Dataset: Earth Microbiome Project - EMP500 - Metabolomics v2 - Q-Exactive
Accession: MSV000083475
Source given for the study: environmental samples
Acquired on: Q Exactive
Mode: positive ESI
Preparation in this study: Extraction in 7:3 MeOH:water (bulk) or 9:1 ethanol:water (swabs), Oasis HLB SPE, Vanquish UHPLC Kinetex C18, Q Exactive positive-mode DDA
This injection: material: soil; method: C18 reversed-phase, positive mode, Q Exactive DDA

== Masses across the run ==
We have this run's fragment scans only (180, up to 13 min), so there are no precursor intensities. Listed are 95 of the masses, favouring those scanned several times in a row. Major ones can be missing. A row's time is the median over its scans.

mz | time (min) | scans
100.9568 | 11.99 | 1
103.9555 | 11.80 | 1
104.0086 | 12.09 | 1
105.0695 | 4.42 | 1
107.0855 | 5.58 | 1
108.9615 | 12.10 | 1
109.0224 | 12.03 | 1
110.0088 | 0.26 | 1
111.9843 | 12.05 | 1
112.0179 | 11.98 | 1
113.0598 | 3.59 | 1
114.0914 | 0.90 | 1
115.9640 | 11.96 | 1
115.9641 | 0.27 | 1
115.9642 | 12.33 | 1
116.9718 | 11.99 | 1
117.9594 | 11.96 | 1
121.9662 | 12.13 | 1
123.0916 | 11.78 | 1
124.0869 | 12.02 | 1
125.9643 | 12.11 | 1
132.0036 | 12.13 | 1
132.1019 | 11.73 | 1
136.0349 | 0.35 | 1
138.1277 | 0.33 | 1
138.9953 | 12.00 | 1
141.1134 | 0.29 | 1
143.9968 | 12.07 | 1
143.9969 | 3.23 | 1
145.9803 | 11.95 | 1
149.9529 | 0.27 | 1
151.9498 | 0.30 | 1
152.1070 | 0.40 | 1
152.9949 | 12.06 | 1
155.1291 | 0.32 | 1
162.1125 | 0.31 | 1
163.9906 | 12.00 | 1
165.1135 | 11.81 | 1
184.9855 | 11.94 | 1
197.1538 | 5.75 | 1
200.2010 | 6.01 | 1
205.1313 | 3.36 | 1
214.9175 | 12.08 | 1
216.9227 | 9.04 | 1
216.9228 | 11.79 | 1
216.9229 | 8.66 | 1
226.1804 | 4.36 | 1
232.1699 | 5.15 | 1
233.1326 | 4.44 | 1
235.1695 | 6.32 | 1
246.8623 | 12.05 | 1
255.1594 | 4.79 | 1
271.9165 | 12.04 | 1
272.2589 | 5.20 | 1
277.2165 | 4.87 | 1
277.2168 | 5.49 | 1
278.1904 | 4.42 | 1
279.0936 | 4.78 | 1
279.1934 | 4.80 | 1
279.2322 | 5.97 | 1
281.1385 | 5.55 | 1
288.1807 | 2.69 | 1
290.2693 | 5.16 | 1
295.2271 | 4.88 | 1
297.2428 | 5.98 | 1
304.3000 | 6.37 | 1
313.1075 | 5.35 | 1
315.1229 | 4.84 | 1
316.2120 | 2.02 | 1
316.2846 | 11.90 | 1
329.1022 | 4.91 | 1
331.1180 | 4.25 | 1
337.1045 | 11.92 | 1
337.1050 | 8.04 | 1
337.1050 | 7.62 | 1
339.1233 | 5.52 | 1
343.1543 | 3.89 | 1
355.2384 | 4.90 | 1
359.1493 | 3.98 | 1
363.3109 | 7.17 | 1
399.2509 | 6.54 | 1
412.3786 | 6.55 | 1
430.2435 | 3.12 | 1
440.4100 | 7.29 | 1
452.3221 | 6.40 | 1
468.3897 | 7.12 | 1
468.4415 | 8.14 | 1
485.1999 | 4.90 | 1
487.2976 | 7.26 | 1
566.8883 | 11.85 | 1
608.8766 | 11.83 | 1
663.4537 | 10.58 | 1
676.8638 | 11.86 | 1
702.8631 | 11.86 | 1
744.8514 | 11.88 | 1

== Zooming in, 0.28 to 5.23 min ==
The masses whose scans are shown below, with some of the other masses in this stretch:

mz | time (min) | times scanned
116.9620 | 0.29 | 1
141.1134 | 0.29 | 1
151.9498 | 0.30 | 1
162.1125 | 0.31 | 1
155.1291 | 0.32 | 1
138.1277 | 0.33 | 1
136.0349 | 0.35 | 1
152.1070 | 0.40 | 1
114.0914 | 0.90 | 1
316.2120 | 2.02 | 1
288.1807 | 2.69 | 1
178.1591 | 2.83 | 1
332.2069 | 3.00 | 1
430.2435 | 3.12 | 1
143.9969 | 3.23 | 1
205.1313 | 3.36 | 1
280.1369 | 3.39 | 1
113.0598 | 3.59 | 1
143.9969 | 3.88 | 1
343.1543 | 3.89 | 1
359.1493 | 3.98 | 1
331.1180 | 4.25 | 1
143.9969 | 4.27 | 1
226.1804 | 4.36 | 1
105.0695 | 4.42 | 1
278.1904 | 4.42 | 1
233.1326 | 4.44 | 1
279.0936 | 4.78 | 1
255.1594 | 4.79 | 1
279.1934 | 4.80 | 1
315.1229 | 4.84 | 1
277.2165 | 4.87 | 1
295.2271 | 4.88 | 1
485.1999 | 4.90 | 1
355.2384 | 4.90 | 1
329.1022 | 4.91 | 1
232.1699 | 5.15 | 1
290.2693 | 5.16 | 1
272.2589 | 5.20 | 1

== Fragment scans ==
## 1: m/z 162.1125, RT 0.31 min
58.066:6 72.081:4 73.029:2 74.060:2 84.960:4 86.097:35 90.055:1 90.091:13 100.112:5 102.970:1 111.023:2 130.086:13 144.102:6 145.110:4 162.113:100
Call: Fragments: 130.086 C6H12NO2+, 90.091 C4H12NO+, 86.097 C5H12N+. Composition C7H16NO3+; not identified further.

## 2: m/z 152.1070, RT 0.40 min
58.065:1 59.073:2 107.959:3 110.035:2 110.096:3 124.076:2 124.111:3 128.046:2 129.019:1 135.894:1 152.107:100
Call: Fragment formulas: 124.111 C8H14N+, 124.076 C7H10NO+, 110.096 C7H12N+, 58.065 C3H8N+. Composition C9H14NO+; not identified further.
Chance of each structure for C9H13NO [M+H]+:
  1-ethyl-5-methyl-2-methylidenepyridin-4-one, C=C1CC(=O)C(C)=CN1CC: 0.05
  3,4a,5,6,7,8-hexahydro-2H-quinolin-4-one, O=C1CCN=C2CCCCC12: 0.05
  4-propa-1,2-dienylazepan-2-one, C=C=CC1CCCNC(=O)C1: 0.05
  something else: 0.85

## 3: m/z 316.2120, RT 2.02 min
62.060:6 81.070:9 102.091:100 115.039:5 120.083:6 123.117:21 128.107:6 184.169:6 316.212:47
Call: Fragments: 123.117 C9H15+, 102.091 C5H12NO+, 81.070 C6H9+. C16H30NO5+; most likely C16H29NO5 as [M+H]+. No structure assigned. Class: Fatty Acyls.
Chance of each structure for C16H29NO5 [M+H]+:
  COC(=O)CCC(=O)OCCN1C(C)(C)CC(O)CC1(C)C: 0.11
  CC1(C)CC(OC(=O)CCCC(=O)O)CC(C)(C)N1CCO (in silico): 0.03
  COC(=O)CCC(=O)OC1CC(C)(C)N(CCO)C(C)(C)C1 (in silico): 0.03
  something else: 0.83

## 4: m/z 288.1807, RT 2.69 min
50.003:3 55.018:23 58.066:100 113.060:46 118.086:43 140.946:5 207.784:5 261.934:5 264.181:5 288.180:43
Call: Assigned product ions: 118.086 C5H12NO2+, 113.060 C6H9O2+, 58.066 C3H8N+. Best ion formula, uncertain: C14H26NO5+.

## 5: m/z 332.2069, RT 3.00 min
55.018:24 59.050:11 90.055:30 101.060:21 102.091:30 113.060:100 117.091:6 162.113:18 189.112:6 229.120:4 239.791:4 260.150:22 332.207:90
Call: Fragments: 113.060 C6H9O2+, 102.091 C5H12NO+, 90.055 C3H8NO2+, 55.018 C3H3O+. The ion is best explained as C16H30NO6+.

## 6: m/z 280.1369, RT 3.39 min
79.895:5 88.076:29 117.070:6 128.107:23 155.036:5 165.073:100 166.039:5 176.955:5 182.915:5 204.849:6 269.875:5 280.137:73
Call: Peaks explained: 165.073 C10H13S+, 128.107 C7H14NO+, 88.076 C4H10NO+. Best structure, with high confidence: 2-Methyl-4'-(methylthio)-2-morpholinopropiophenone, CSc1ccc(C(=O)C(C)(C)N2CCOCC2)cc1 (C15H21NO2S, [M+H]+). Class: Benzene and substituted derivatives.
Chance of each structure for C15H21NO2S [M+H]+:
  2-Methyl-4'-(methylthio)-2-morpholinopropiophenone, CSc1ccc(C(=O)C(C)(C)N2CCOCC2)cc1: 0.97
  something else: 0.03

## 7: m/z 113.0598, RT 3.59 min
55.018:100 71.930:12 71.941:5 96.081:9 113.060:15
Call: Composition C6H9O2+; not identified further.

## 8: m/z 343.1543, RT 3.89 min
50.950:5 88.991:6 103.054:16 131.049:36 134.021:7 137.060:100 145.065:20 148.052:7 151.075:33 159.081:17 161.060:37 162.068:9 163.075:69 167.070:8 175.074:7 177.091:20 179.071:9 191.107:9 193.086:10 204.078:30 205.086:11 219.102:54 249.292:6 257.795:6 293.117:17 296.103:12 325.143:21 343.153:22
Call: Fragment formulas: 163.075 C10H11O2+, 137.060 C8H9O2+. Composition C20H23O5+; not identified further.

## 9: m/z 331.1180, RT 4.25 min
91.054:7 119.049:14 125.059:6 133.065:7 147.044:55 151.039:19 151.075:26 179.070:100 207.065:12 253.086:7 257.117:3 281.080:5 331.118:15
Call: Fragment formulas: 207.065 C11H11O4+, 179.070 C10H11O3+, 151.075 C9H11O2+, 151.039 C8H7O3+, 147.044 C9H7O2+, 119.049 C8H7O+. C18H19O6+; most likely C18H18O6 as [M+H]+. No structure assigned.

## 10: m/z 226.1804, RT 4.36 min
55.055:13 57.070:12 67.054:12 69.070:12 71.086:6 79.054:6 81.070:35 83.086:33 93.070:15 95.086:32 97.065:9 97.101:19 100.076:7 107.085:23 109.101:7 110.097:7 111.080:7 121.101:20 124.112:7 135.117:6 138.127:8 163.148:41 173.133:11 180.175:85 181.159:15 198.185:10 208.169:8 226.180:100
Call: Assigned ions: 180.175 C12H22N+, 163.148 C12H19+, 81.070 C6H9+. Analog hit: FA 13:1;O2 | [M+H-H2O]+ | delta -0.9840 | +HN -O. Ion formula C13H24NO2+. Likely change: O replaced by NH (such as acid to amide). Treat the relationship as a lead only.

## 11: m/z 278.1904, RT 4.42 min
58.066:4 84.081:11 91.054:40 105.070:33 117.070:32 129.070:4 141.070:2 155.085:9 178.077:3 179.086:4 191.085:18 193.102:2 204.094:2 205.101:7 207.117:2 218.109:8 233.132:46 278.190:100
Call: Losses: C2H7N (dimethylamine or ethylamine) to 233.132. Marker ions: 91.054 benzyl/tropylium. [M+H]+ of Amitriptyline (C20H23N); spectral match. CN(C)CCC=C1c2ccccc2CCc2ccccc21

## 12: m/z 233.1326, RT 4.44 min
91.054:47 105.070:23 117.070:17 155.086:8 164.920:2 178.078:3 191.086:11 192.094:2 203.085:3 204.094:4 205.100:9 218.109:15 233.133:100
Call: Assigned product ions: 105.070 C8H9+, 91.054 C7H7+. Composition C18H17+; not identified further.

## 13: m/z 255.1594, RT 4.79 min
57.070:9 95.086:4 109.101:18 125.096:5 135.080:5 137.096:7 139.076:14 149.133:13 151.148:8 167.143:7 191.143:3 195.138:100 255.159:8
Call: Fragments: 195.138 C12H19O2+, 149.133 C11H17+, 139.076 C8H11O2+, 109.101 C8H13+. C14H23O4+; most likely C14H22O4 as [M+H]+. No structure assigned.

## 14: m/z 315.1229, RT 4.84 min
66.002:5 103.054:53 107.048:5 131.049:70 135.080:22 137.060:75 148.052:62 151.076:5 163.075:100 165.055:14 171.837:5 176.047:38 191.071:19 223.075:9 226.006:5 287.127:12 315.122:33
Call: Assigned product ions: 163.075 C10H11O2+, 137.060 C8H9O2+, 131.049 C9H7O+. C18H19O5+; most likely C18H18O5 as [M+H]+. No structure assigned.

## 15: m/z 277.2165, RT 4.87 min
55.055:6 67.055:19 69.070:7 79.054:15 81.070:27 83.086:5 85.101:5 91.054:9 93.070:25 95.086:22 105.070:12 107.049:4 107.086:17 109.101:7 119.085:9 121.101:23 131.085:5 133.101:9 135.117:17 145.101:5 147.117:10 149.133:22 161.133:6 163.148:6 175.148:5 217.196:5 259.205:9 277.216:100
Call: Assigned product ions: 121.101 C9H13+, 93.070 C7H9+, 81.070 C6H9+. Composition C18H29O2+; not identified further.

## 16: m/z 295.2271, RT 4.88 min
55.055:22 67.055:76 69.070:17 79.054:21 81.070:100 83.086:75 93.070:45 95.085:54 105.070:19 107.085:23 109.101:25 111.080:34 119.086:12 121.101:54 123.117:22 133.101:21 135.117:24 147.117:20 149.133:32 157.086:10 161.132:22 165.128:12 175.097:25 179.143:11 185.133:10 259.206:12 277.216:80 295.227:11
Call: Fragment formulas: 277.216 C18H29O2+, 83.086 C6H11+, 81.070 C6H9+, 67.055 C5H7+. Composition C18H31O3+; not identified further.

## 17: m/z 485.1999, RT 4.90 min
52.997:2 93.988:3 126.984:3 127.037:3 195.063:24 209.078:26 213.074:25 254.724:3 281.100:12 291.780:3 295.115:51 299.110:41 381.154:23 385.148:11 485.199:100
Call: Assigned ions: 381.154 C19H25O8+, 299.110 C12H20NaO7+, 295.115 C13H20NaO6+, 213.074 C8H14NaO5+, 209.078 C9H14NaO4+, 195.063 C8H12NaO4+. C21H34NaO11+; most likely C21H34O11 as [M+Na]+. No structure assigned.
Chance of each structure for C21H34O11 [M+Na]+:
  COC(=O)CC(C)OC(=O)CC(C)OC(=O)CC(C)OC(=O)CC(C)OC(=O)CC(C)O (in silico): 0.23
  something else: 0.77

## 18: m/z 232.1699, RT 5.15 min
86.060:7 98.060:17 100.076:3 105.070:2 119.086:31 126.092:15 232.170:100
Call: Assigned product ions: 126.092 C7H12NO+, 119.086 C9H11+, 98.060 C5H8NO+. C15H22NO+; most likely C15H21NO as [M+H]+. No structure assigned.

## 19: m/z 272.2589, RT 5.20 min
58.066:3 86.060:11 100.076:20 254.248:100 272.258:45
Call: Assigned product ions: 254.248 C16H32NO+, 100.076 C5H10NO+, 86.060 C4H8NO+. C16H34NO2+; most likely C16H33NO2 as [M+H]+. No structure assigned.
Chance of each structure for C16H33NO2 [M+H]+:
  CCCCCCCCCCCCN1CCOC(O)C1 (in silico): 0.11
  something else: 0.89

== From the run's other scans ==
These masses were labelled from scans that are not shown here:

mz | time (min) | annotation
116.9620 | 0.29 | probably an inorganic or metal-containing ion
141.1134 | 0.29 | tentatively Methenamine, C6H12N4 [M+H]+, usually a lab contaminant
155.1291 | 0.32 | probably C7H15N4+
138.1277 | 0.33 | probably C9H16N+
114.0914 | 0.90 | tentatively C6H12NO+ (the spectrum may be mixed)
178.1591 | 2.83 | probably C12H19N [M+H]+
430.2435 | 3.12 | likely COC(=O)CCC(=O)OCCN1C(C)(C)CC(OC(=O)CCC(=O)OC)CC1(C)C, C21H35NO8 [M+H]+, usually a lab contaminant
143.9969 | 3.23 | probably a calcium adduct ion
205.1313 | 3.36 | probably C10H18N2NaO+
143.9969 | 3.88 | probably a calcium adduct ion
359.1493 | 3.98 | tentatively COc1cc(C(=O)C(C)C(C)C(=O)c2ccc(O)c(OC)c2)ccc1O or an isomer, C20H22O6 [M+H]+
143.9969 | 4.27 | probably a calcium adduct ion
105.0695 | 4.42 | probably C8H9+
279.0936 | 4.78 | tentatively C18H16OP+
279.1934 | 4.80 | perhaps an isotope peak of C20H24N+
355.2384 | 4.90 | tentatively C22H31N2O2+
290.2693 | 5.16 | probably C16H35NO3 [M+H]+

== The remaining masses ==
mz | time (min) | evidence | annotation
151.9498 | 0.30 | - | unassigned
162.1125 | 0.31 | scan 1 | C7H16NO3+
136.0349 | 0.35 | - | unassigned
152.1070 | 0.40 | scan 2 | C9H14NO+
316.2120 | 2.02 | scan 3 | probably C16H29NO5 [M+H]+
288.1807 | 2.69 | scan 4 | tentatively C14H26NO5+
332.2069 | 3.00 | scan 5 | C16H30NO6+
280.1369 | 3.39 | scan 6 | 2-Methyl-4'-(methylthio)-2-morpholinopropiophenone, C15H21NO2S [M+H]+, usually a lab contaminant
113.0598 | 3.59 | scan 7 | C6H9O2+
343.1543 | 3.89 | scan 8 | C20H23O5+
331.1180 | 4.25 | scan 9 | probably C18H18O6 [M+H]+
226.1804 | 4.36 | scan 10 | C13H24NO2+
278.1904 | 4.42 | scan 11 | putatively Amitriptyline, C20H23N [M+H]+
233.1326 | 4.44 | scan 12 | C18H17+
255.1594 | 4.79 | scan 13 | probably C14H22O4 [M+H]+
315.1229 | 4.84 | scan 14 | probably C18H18O5 [M+H]+
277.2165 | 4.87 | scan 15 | C18H29O2+
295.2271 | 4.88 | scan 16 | C18H31O3+
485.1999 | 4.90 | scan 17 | probably C21H34O11 [M+Na]+
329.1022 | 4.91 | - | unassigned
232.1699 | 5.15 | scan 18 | probably C15H21NO [M+H]+
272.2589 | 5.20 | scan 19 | probably C16H33NO2 [M+H]+